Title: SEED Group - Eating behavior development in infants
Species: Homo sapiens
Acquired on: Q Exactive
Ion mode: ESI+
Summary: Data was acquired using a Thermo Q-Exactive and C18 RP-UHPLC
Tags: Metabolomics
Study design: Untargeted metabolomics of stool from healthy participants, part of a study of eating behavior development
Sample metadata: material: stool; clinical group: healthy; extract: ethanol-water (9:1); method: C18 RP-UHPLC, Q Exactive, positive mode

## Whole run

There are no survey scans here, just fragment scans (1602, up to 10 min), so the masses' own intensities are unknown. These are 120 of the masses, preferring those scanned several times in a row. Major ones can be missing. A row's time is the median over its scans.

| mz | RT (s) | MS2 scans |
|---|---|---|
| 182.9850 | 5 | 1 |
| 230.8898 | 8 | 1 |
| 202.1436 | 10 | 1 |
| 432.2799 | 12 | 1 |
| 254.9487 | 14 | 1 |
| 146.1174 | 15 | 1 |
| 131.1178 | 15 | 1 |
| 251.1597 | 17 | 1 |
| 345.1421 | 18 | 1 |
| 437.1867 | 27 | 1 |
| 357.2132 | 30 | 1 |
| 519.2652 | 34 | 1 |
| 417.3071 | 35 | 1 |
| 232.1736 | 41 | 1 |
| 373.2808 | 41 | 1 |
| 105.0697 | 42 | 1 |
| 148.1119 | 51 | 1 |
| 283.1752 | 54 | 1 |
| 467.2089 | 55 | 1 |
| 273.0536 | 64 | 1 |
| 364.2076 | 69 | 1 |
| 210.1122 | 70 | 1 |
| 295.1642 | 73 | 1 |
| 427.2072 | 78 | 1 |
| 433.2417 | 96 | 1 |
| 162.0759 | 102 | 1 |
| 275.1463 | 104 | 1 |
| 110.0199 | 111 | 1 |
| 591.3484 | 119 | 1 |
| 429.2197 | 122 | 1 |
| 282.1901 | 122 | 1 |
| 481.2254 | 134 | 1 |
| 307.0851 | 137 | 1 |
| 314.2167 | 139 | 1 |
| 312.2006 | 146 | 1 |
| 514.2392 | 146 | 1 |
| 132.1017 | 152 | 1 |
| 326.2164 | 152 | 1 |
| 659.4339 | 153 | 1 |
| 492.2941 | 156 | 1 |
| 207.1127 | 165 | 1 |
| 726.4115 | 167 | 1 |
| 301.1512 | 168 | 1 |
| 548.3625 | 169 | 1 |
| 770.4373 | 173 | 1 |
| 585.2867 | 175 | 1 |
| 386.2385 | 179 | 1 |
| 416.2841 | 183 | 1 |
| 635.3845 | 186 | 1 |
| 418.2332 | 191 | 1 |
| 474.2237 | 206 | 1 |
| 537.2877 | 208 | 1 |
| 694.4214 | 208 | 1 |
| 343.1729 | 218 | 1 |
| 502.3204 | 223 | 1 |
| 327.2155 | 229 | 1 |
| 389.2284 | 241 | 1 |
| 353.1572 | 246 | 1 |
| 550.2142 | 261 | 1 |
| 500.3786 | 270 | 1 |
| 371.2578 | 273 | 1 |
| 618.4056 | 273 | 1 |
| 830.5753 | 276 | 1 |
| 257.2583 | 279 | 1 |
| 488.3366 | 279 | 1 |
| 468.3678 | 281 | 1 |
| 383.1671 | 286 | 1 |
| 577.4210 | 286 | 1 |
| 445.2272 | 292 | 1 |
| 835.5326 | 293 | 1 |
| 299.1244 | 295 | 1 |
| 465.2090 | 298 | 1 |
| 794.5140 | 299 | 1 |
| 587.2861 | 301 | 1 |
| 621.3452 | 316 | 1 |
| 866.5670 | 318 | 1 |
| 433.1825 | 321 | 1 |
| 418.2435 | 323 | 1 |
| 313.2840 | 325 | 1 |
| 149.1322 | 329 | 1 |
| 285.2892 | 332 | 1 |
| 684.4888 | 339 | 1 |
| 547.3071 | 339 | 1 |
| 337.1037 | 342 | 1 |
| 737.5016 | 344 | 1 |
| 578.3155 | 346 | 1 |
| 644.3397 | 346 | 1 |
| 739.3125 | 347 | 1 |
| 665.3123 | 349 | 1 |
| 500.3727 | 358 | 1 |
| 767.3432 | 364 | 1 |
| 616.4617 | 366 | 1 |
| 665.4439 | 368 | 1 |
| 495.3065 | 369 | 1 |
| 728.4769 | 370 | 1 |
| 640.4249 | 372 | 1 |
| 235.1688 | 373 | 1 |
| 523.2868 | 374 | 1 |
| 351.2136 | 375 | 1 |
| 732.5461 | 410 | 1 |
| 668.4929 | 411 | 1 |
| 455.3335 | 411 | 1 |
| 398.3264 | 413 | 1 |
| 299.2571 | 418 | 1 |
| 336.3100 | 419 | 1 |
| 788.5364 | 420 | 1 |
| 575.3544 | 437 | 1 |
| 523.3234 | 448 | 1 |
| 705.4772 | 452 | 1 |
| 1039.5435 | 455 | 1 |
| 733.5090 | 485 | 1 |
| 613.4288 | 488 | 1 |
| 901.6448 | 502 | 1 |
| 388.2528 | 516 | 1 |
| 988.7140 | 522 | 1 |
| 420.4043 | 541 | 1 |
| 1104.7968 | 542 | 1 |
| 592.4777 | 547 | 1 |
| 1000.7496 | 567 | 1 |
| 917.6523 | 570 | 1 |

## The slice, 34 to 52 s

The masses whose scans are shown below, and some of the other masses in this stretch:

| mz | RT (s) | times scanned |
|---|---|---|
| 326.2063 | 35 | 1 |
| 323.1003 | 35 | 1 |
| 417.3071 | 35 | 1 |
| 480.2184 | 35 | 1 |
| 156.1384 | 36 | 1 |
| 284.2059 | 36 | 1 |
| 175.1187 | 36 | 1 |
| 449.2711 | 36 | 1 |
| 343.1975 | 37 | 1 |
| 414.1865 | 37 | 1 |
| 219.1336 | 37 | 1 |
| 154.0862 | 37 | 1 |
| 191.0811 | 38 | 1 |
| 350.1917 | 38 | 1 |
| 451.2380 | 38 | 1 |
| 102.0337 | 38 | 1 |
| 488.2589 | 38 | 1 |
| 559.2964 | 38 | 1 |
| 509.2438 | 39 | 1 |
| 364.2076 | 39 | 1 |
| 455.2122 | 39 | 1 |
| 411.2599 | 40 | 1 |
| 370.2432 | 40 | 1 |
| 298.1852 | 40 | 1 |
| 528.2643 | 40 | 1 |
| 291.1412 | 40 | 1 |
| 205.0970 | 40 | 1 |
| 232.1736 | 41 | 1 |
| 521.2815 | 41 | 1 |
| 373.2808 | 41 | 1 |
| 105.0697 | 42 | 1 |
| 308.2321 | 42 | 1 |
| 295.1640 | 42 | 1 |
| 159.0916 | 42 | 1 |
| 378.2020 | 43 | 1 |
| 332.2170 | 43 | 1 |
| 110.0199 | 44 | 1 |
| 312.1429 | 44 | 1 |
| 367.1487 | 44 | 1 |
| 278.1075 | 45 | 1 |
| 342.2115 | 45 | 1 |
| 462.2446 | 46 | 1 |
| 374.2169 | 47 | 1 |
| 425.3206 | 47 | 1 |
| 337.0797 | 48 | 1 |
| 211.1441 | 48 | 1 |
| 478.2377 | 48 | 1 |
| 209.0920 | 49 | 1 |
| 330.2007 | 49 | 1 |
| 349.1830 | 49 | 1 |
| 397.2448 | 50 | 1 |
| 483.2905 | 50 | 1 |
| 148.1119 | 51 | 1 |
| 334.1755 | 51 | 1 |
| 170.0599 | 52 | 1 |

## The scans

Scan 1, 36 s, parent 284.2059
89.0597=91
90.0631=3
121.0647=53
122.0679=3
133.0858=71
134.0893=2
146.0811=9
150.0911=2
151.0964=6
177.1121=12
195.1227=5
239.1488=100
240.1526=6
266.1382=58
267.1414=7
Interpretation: Ion C12H30NO6+, likely [M+NH4]+ of C12H26O6; structure open. A better scan would help confirm this. (p = 0.86).
Chance of each structure for C12H26O6 [M+NH4]+: 3,6,9,12,15-Pentaoxaheptadecan-1-ol, CCOCCOCCOCCOCCOCCO 0.49; something else 0.51
Peak formulas, by exact mass: 239.1488 = C10H23O6+ (C2H7N lost); 195.1227 = C8H19O5+ (C4H11NO lost); 151.0964 = C6H15O4+; 121.0647 = C8H9O+; 89.0597 = C4H9O2+

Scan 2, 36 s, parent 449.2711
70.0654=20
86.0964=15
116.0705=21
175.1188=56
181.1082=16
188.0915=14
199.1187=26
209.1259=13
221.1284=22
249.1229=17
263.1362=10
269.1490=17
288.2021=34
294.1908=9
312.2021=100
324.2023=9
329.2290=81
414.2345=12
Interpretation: Neutral losses: H2O + NH3 to 414.2345. Fragments with one fitting formula: 116.0705 C5H10NO2+, 86.0964 C5H12N+, 70.0654 C4H8N+. Possible markers: 70.0654 (proline immonium). No formula scored well. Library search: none.

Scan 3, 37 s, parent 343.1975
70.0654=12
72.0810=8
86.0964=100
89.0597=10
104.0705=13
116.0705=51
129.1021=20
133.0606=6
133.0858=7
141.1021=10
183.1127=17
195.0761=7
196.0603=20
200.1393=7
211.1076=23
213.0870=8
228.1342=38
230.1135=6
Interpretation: Tentatively Leu-Asn-Pro, CC(C)CC(N)C(=O)NC(CC(N)=O)C(=O)N1CCCC1C(=O)O or a related isomer (C15H26N4O5, [M+H]+). (p = 0.51).
Peak formulas, by exact mass: 230.1135 = C9H16N3O4+; 228.1342 = C10H18N3O3+; 213.0870 = C9H13N2O4+; 211.1076 = C10H15N2O3+; 200.1393 = C9H18N3O2+; 196.0603 = C9H10NO4+; 195.0761 = C9H11N2O3+; 183.1127 = C9H15N2O2+; 141.1021 = C7H13N2O+; 133.0606 = C4H9N2O3+; 129.1021 = C6H13N2O+; 116.0705 = C5H10NO2+; 104.0705 = C4H10NO2+; 89.0597 = C4H9O2+; 86.0964 = C5H12N+; 72.0810 = C4H10N+; 70.0654 = C4H8N+

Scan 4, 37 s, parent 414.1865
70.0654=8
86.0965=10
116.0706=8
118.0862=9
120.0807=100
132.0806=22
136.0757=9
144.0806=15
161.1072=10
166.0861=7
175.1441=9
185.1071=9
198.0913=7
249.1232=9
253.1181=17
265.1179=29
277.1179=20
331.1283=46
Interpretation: Best ion formula, uncertain: C18H28N3O8+. (p = 0.58).
Peak formulas, by exact mass: 331.1283 = C17H19N2O5+; 277.1179 = C14H17N2O4+; 265.1179 = C13H17N2O4+; 253.1181 = C12H17N2O4+; 249.1232 = C13H17N2O3+; 198.0913 = C13H12NO+; 185.1071 = C12H13N2+; 175.1441 = C8H19N2O2+; 166.0861 = C9H12NO2+; 161.1072 = C10H13N2+; 144.0806 = C10H10N+; 136.0757 = C8H10NO+; 132.0806 = C9H10N+; 120.0807 = C8H10N+; 118.0862 = C5H12NO2+; 116.0706 = C5H10NO2+; 86.0965 = C5H12N+; 70.0654 = C4H8N+

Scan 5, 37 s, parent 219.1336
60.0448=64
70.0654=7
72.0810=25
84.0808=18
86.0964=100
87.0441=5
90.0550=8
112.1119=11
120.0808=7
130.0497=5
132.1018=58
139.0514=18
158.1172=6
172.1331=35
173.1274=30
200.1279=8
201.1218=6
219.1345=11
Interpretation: Ion C9H19N2O4+, likely [M+H]+ of C9H18N2O4; structure open. (p = 0.95).
Peak formulas, by exact mass: 219.1345 = precursor; 173.1274 = C8H17N2O2+ (CH2O2 lost); 158.1172 = C8H16NO2+ (CH3NO2 lost); 132.1018 = C6H14NO2+ (C3H5NO2 lost); 130.0497 = C5H8NO3+ (C4H11NO lost); 120.0808 = C8H10N+; 112.1119 = C7H14N+; 90.0550 = C3H8NO2+; 87.0441 = C4H7O2+; 86.0964 = C5H12N+; 84.0808 = C5H10N+; 72.0810 = C4H10N+; 70.0654 = C4H8N+; 60.0448 = C2H6NO+

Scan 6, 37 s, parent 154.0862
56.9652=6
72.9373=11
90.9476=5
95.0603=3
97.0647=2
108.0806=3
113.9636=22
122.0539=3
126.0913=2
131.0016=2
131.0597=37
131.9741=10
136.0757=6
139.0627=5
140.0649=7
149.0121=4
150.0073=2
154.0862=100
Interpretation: Best ion formula, uncertain: C8H12NO2+.

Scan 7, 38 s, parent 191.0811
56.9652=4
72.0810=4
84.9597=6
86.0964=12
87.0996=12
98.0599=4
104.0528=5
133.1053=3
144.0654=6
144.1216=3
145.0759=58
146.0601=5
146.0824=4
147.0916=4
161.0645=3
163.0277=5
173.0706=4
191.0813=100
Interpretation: Ion C10H11N2O2+, likely [M+H]+ of C10H10N2O2; structure open. (p = 0.90).
Peak formulas, by exact mass: 191.0813 = precursor; 173.0706 = C10H9N2O+ (H2O lost); 147.0916 = C9H11N2+ (CO2 lost); 146.0601 = C9H8NO+ (CH3NO lost); 145.0759 = C9H9N2+ (CH2O2 lost); 98.0599 = C5H8NO+ (C5H3NO lost)

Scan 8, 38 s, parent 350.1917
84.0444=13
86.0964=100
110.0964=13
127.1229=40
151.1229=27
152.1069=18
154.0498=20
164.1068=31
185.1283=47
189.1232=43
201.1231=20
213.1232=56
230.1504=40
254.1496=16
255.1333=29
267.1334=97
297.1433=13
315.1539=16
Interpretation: Best ion formula, uncertain: C14H28N3O7+. (p = 0.83).
Peak formulas, by exact mass: 315.1539 = C14H23N2O6+ (H2O + NH3 lost); 297.1433 = C14H21N2O5+ (2 H2O + NH3 lost); 267.1334 = C13H19N2O4+; 255.1333 = C12H19N2O4+; 254.1496 = C12H20N3O3+; 230.1504 = C10H20N3O3+; 213.1232 = C10H17N2O3+; 201.1231 = C9H17N2O3+; 189.1232 = C8H17N2O3+; 185.1283 = C9H17N2O2+; 164.1068 = C10H14NO+; 154.0498 = C7H8NO3+; 152.1069 = C9H14NO+; 151.1229 = C9H15N2+; 127.1229 = C7H15N2+; 110.0964 = C7H12N+; 86.0964 = C5H12N+; 84.0444 = C4H6NO+

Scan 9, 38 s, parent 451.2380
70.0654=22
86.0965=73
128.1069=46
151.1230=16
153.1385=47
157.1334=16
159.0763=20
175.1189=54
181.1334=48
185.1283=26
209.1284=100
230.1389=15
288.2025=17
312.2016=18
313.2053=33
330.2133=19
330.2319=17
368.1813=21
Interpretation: Fragments with one fitting formula: 159.0763 C6H11N2O3+, 157.1334 C8H17N2O+, 153.1385 C9H17N2+, 151.1230 C9H15N2+, 128.1069 C7H14NO+, 86.0965 C5H12N+, 70.0654 C4H8N+. Possible markers: 86.0965 (leucine or isoleucine immonium), 70.0654 (proline immonium). No formula scored well. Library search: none.

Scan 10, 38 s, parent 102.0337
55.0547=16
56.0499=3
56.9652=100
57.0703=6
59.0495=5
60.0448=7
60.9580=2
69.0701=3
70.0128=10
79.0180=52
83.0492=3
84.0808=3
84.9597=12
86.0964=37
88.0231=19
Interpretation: No formula scored well. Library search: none.

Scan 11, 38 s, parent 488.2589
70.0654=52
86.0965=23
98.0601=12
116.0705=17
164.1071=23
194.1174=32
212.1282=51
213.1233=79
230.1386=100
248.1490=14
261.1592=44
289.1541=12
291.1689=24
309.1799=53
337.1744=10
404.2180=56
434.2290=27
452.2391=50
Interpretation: Ion C22H38N3O9+, likely [M+H]+ of C22H37N3O9; structure open. (p = 0.83).
Chance of each structure for C22H37N3O9 [M+H]+: CC(C)CC(NCC(=O)C(O)C(O)C(O)CO)C(=O)N1CCCC1C(=O)N1CCCC1C(=O)O (in silico) 0.09; CCC(C)C(NCC(=O)C(O)C(O)C(O)CO)C(=O)N1CCCC1C(=O)N1CCCC1C(=O)O (in silico) 0.05; something else 0.86
Peak formulas, by exact mass: 452.2391 = C22H34N3O7+ (2 H2O lost); 434.2290 = C22H32N3O6+ (3 H2O lost); 404.2180 = C21H30N3O5+; 337.1744 = C17H25N2O5+; 309.1799 = C16H25N2O4+; 291.1689 = C16H23N2O3+; 261.1592 = C15H21N2O2+; 248.1490 = C11H22NO5+; 230.1386 = C11H20NO4+; 213.1233 = C10H17N2O3+; 212.1282 = C11H18NO3+; 194.1174 = C11H16NO2+; 164.1071 = C10H14NO+; 116.0705 = C5H10NO2+; 98.0601 = C5H8NO+; 86.0965 = C5H12N+; 70.0654 = C4H8N+

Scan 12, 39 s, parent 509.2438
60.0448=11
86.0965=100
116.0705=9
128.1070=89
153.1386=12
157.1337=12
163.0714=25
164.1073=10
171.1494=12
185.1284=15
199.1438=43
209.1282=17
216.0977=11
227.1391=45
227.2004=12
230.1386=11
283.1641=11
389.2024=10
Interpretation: Best ion formula, uncertain: C20H37N4O11+. A better scan would help confirm this. (p = 0.73).
Peak formulas, by exact mass: 283.1641 = C14H23N2O4+; 230.1386 = C11H20NO4+; 227.2004 = C14H27O2+; 227.1391 = C11H19N2O3+; 216.0977 = C8H14N3O4+; 209.1282 = C11H17N2O2+; 199.1438 = C10H19N2O2+; 185.1284 = C9H17N2O2+; 171.1494 = C9H19N2O+; 164.1073 = C10H14NO+; 163.0714 = C5H11N2O4+; 157.1337 = C8H17N2O+; 153.1386 = C9H17N2+; 128.1070 = C7H14NO+; 116.0705 = C5H10NO2+; 86.0965 = C5H12N+; 60.0448 = C2H6NO+

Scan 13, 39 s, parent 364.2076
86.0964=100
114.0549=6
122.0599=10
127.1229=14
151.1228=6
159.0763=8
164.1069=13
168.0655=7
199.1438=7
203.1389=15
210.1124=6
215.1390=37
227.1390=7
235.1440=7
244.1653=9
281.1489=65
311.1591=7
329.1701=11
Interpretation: Best ion formula, uncertain: C15H30N3O7+. (p = 0.69).
Peak formulas, by exact mass: 329.1701 = C15H25N2O6+ (H2O + NH3 lost); 311.1591 = C15H23N2O5+ (2 H2O + NH3 lost); 281.1489 = C14H21N2O4+; 244.1653 = C11H22N3O3+; 235.1440 = C13H19N2O2+; 227.1390 = C11H19N2O3+; 215.1390 = C10H19N2O3+; 203.1389 = C9H19N2O3+; 199.1438 = C10H19N2O2+; 168.0655 = C8H10NO3+; 164.1069 = C10H14NO+; 159.0763 = C6H11N2O3+; 151.1228 = C9H15N2+; 127.1229 = C7H15N2+; 122.0599 = C7H8NO+; 114.0549 = C5H8NO2+; 86.0964 = C5H12N+

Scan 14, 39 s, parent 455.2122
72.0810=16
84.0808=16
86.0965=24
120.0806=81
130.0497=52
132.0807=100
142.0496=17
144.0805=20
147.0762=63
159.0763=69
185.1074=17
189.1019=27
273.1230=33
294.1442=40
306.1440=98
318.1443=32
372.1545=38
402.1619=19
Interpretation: Fragments with one fitting formula: 159.0763 C6H11N2O3+, 147.0762 C5H11N2O3+, 144.0805 C10H10N+, 142.0496 C6H8NO3+, 132.0807 C9H10N+, 130.0497 C5H8NO3+, 120.0806 C8H10N+, 86.0965 C5H12N+, 84.0808 C5H10N+, 72.0810 C4H10N+. Possible markers: 120.0806 (phenylalanine immonium), 86.0965 (leucine or isoleucine immonium), 84.0808 (lysine or pipecolate immonium). Candidate ion formulas, none certain: C20H31N4O8+, score 0.10. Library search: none.

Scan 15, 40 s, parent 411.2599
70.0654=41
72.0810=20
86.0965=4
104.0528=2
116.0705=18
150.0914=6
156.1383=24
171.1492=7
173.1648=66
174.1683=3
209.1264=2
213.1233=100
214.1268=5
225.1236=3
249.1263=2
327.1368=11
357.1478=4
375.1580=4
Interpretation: [M+H]+ of C20H34N4O5; probably CC(C)C(N)C(=O)NC(C(=O)N1CCCC1C(=O)N1CCCC1C(=O)O)C(C)C or a near isomer. (p = 0.71). Likely class: Polypeptides.
Peak formulas, by exact mass: 213.1233 = C10H17N2O3+; 173.1648 = C9H21N2O+; 171.1492 = C9H19N2O+; 156.1383 = C9H18NO+; 150.0914 = C9H12NO+; 116.0705 = C5H10NO2+; 86.0965 = C5H12N+; 72.0810 = C4H10N+; 70.0654 = C4H8N+

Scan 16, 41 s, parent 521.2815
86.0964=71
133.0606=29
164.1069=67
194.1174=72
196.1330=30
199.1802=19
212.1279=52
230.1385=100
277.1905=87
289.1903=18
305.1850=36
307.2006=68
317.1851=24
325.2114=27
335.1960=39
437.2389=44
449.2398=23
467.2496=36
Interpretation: Ion C22H41N4O10+, likely [M+H]+ of C22H40N4O10; structure open. (p = 0.91).
Peak formulas, by exact mass: 467.2496 = C22H35N4O7+ (3 H2O lost); 325.2114 = C17H29N2O4+; 307.2006 = C17H27N2O3+; 277.1905 = C16H25N2O2+; 230.1385 = C11H20NO4+; 212.1279 = C11H18NO3+; 199.1802 = C11H23N2O+; 196.1330 = C11H18NO2+; 194.1174 = C11H16NO2+; 164.1069 = C10H14NO+; 133.0606 = C4H9N2O3+; 86.0964 = C5H12N+

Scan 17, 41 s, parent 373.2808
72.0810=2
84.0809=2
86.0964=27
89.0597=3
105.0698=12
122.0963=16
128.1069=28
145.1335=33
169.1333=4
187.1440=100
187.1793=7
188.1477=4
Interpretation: The ion is C18H37N4O4+. (p = 1.00).
Peak formulas, by exact mass: 187.1440 = C9H19N2O2+; 169.1333 = C9H17N2O+; 145.1335 = C7H17N2O+; 128.1069 = C7H14NO+; 122.0963 = C8H12N+; 105.0698 = C8H9+; 86.0964 = C5H12N+

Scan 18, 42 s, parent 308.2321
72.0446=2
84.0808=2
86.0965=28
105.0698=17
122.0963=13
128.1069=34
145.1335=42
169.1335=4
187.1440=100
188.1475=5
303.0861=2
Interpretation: Candidate ion formulas, none certain: C17H30N3O2+, score 0.71. If C17H30N3O2+: assigned ions: 187.1440 C9H19N2O2+, 169.1335 C9H17N2O+, 145.1335 C7H17N2O+, 128.1069 C7H14NO+, 122.0963 C8H12N+, 105.0698 C8H9+, 86.0965 C5H12N+. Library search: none.

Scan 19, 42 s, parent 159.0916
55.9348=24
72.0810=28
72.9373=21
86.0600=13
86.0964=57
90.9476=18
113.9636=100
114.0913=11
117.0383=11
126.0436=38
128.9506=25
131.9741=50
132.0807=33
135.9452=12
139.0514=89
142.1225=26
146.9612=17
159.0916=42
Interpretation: The ion is C10H11N2+. A better scan would help confirm this. Some main peaks are unassigned, so the spectrum may be mixed.

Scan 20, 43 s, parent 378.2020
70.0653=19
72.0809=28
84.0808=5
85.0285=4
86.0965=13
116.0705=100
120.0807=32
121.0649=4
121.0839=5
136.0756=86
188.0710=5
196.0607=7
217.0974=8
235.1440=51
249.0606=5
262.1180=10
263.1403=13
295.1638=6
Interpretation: Ion C19H28N3O5+, likely [M+H]+ of C19H27N3O5; structure open. (p = 0.95).
Chance of each structure for C19H27N3O5 [M+H]+: Val-Tyr-Pro, CC(C)C(N)C(=O)NC(Cc1ccc(O)cc1)C(=O)N1CCCC1C(=O)O 0.27; Tyr-Val-Pro, CC(C)C(NC(=O)C(N)Cc1ccc(O)cc1)C(=O)N1CCCC1C(=O)O 0.20; something else 0.53
Peak formulas, by exact mass: 295.1638 = C15H23N2O4+ (C4H5NO lost); 262.1180 = C13H16N3O3+; 235.1440 = C13H19N2O2+; 217.0974 = C12H13N2O2+; 196.0607 = C9H10NO4+; 188.0710 = C11H10NO2+; 136.0756 = C8H10NO+; 121.0649 = C8H9O+; 120.0807 = C8H10N+; 116.0705 = C5H10NO2+; 86.0965 = C5H12N+; 85.0285 = C4H5O2+; 84.0808 = C5H10N+; 72.0809 = C4H10N+; 70.0653 = C4H8N+

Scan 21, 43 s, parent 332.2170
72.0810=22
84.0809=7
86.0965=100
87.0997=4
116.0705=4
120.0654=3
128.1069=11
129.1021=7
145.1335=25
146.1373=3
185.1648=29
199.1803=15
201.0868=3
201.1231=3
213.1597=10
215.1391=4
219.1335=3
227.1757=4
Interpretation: Ion C15H30N3O5+, likely [M+H]+ of C15H29N3O5; structure open. (p = 0.96).
Chance of each structure for C15H29N3O5 [M+H]+: Ile-Ile-Ser, CCC(C)C(N)C(=O)NC(C(=O)NC(CO)C(=O)O)C(C)CC 0.09; Ile-Leu-Ser, CCC(C)C(N)C(=O)NC(CC(C)C)C(=O)NC(CO)C(=O)O 0.08; Leu-Ile-Ser, CCC(C)C(NC(=O)C(N)CC(C)C)C(=O)NC(CO)C(=O)O 0.07; Leu-Leu-Ser, CC(C)CC(N)C(=O)NC(CC(C)C)C(=O)NC(CO)C(=O)O 0.05; something else 0.71
Peak formulas, by exact mass: 227.1757 = C12H23N2O2+; 215.1391 = C10H19N2O3+; 213.1597 = C11H21N2O2+; 199.1803 = C11H23N2O+; 185.1648 = C10H21N2O+; 145.1335 = C7H17N2O+; 129.1021 = C6H13N2O+; 128.1069 = C7H14NO+; 116.0705 = C5H10NO2+; 86.0965 = C5H12N+; 84.0809 = C5H10N+; 72.0810 = C4H10N+

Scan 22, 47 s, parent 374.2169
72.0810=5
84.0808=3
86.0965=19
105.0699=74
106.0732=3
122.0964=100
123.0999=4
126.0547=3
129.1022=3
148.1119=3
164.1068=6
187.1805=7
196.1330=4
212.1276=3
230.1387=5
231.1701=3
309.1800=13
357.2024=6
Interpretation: Fragments with one fitting formula: 164.1068 C10H14NO+, 122.0964 C8H12N+, 105.0699 C8H9+, 86.0965 C5H12N+, 72.0810 C4H10N+. Possible markers: 86.0965 (leucine or isoleucine immonium). No formula scored well. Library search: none.

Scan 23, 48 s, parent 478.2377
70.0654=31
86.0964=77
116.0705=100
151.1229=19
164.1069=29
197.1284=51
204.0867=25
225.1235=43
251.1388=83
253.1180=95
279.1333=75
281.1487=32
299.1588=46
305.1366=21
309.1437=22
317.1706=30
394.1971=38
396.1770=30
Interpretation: Ion C20H36N3O10+, likely [M+H]+ of C20H35N3O10; structure open. (p = 0.76).
Chance of each structure for C20H35N3O10 [M+H]+: CC(C)CC(NC(=O)C(CO)NCC(=O)C(O)C(O)C(O)CO)C(=O)N1CCCC1C(=O)O (in silico) 0.07; CCC(C)C(NC(=O)C(CO)NCC(=O)C(O)C(O)C(O)CO)C(=O)N1CCCC1C(=O)O (in silico) 0.03; something else 0.90
Peak formulas, by exact mass: 396.1770 = C18H26N3O7+; 394.1971 = C19H28N3O6+; 317.1706 = C14H25N2O6+; 299.1588 = C14H23N2O5+; 281.1487 = C14H21N2O4+; 253.1180 = C12H17N2O4+; 251.1388 = C13H19N2O3+; 225.1235 = C11H17N2O3+; 204.0867 = C8H14NO5+; 197.1284 = C10H17N2O2+; 164.1069 = C10H14NO+; 151.1229 = C9H15N2+; 116.0705 = C5H10NO2+; 86.0964 = C5H12N+; 70.0654 = C4H8N+

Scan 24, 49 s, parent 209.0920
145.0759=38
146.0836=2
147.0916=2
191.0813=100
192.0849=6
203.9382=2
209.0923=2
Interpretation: Ion C10H13N2O3+, likely [M+H]+ of C10H12N2O3; structure open. (p = 0.90).
Peak formulas, by exact mass: 209.0923 = precursor; 191.0813 = C10H11N2O2+ (H2O lost); 145.0759 = C9H9N2+ (CH2O2 + H2O lost)

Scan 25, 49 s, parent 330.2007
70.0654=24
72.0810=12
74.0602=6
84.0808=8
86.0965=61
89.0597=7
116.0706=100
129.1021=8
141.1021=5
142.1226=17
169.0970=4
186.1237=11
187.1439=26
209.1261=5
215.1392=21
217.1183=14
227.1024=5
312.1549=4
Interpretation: Ion C15H28N3O5+, likely [M+H]+ of C15H27N3O5; structure open. (p = 0.91).
Chance of each structure for C15H27N3O5 [M+H]+: Ile-Thr-Pro, CCC(C)C(N)C(=O)NC(C(=O)N1CCCC1C(=O)O)C(C)O 0.09; Leu-Thr-Pro, CC(C)CC(N)C(=O)NC(C(=O)N1CCCC1C(=O)O)C(C)O 0.07; something else 0.84
Peak formulas, by exact mass: 227.1024 = C10H15N2O4+; 217.1183 = C9H17N2O4+; 215.1392 = C10H19N2O3+; 187.1439 = C9H19N2O2+; 186.1237 = C8H16N3O2+; 169.0970 = C8H13N2O2+; 142.1226 = C8H16NO+; 141.1021 = C7H13N2O+; 129.1021 = C6H13N2O+; 116.0706 = C5H10NO2+; 89.0597 = C4H9O2+; 86.0965 = C5H12N+; 84.0808 = C5H10N+; 74.0602 = C3H8NO+; 72.0810 = C4H10N+; 70.0654 = C4H8N+

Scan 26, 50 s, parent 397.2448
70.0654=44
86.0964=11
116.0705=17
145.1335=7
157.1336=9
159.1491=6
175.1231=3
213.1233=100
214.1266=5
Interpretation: Ion C19H33N4O5+, likely [M+H]+ of C19H32N4O5; structure open. (p = 0.98). Likely class: Polypeptides.
Chance of each structure for C19H32N4O5 [M+H]+: CC(C)CC(NC(=O)C(C)N)C(=O)N1CCCC1C(=O)N1CCCC1C(=O)O (in silico) 0.09; CCC(C)C(NC(=O)C(C)N)C(=O)N1CCCC1C(=O)N1CCCC1C(=O)O (in silico) 0.07; CC(C)CC(N)C(=O)NC(C)C(=O)N1CCCC1C(=O)N1CCCC1C(=O)O (in silico) 0.03; something else 0.81
Peak formulas, by exact mass: 213.1233 = C10H17N2O3+; 159.1491 = C8H19N2O+; 157.1336 = C8H17N2O+; 145.1335 = C7H17N2O+; 116.0705 = C5H10NO2+; 86.0964 = C5H12N+; 70.0654 = C4H8N+

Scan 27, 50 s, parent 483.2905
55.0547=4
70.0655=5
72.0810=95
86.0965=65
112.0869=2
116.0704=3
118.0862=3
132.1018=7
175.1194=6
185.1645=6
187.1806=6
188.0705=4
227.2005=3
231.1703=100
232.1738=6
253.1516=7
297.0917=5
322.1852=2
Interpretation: Fragments with one fitting formula: 132.1018 C6H14NO2+, 86.0965 C5H12N+, 72.0810 C4H10N+, 70.0655 C4H8N+. Possible markers: 86.0965 (leucine or isoleucine immonium). Candidate ion formulas, none certain: C21H43N2O10+, score 0.35. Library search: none.

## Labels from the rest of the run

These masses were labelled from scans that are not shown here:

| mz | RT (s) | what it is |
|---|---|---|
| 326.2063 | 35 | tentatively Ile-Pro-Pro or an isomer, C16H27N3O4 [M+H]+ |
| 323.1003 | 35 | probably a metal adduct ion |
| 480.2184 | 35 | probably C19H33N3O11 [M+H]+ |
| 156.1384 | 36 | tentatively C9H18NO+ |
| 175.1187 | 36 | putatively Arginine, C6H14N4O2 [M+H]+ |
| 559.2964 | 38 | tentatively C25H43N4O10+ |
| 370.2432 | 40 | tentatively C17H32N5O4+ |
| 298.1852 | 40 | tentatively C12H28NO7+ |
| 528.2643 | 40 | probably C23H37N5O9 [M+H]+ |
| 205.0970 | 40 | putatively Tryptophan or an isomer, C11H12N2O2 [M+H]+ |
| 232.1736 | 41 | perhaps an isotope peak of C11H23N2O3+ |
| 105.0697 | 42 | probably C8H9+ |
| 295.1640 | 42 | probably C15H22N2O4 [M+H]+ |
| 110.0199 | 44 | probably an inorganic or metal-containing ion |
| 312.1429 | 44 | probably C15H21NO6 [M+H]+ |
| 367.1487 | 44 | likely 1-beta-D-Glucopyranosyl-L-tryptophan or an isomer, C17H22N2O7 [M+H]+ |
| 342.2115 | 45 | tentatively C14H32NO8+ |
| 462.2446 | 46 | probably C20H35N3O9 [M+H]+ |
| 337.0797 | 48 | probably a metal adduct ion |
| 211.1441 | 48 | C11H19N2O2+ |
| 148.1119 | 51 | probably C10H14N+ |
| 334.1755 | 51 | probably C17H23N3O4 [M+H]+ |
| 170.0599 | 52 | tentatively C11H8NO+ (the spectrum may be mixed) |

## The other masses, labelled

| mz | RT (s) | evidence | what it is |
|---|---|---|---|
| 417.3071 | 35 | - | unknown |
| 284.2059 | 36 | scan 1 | probably C12H26O6 [M+NH4]+ |
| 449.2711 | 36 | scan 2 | unknown |
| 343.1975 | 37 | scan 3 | tentatively Leu-Asn-Pro or an isomer, C15H26N4O5 [M+H]+ |
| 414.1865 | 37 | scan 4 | tentatively C18H28N3O8+ |
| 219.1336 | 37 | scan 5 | probably C9H18N2O4 [M+H]+ |
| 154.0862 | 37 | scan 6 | tentatively C8H12NO2+ |
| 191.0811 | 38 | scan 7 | probably C10H10N2O2 [M+H]+ |
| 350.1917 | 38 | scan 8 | tentatively C14H28N3O7+ |
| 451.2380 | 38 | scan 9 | unknown |
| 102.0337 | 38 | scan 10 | unknown |
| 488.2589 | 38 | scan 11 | probably C22H37N3O9 [M+H]+ |
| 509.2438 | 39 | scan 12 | tentatively C20H37N4O11+ |
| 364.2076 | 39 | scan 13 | tentatively C15H30N3O7+ |
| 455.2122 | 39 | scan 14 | unknown |
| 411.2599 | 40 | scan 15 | likely CC(C)C(N)C(=O)NC(C(=O)N1CCCC1C(=O)N1CCCC1C(=O)O)C(C)C or an isomer, C20H34N4O5 [M+H]+ |
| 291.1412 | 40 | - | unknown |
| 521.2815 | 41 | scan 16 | probably C22H40N4O10 [M+H]+ |
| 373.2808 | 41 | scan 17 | C18H37N4O4+ |
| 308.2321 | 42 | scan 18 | unknown |
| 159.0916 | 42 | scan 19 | probably C10H11N2+ (the spectrum may be mixed) |
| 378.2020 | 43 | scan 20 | probably C19H27N3O5 [M+H]+ |
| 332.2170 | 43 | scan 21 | probably C15H29N3O5 [M+H]+ |
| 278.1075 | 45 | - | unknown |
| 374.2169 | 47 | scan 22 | unknown |
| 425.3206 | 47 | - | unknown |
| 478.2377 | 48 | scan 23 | probably C20H35N3O10 [M+H]+ |
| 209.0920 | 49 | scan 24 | probably C10H12N2O3 [M+H]+ |
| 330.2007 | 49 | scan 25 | probably C15H27N3O5 [M+H]+ |
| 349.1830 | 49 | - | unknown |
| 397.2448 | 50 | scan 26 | probably C19H32N4O5 [M+H]+ |
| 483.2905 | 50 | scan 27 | unknown |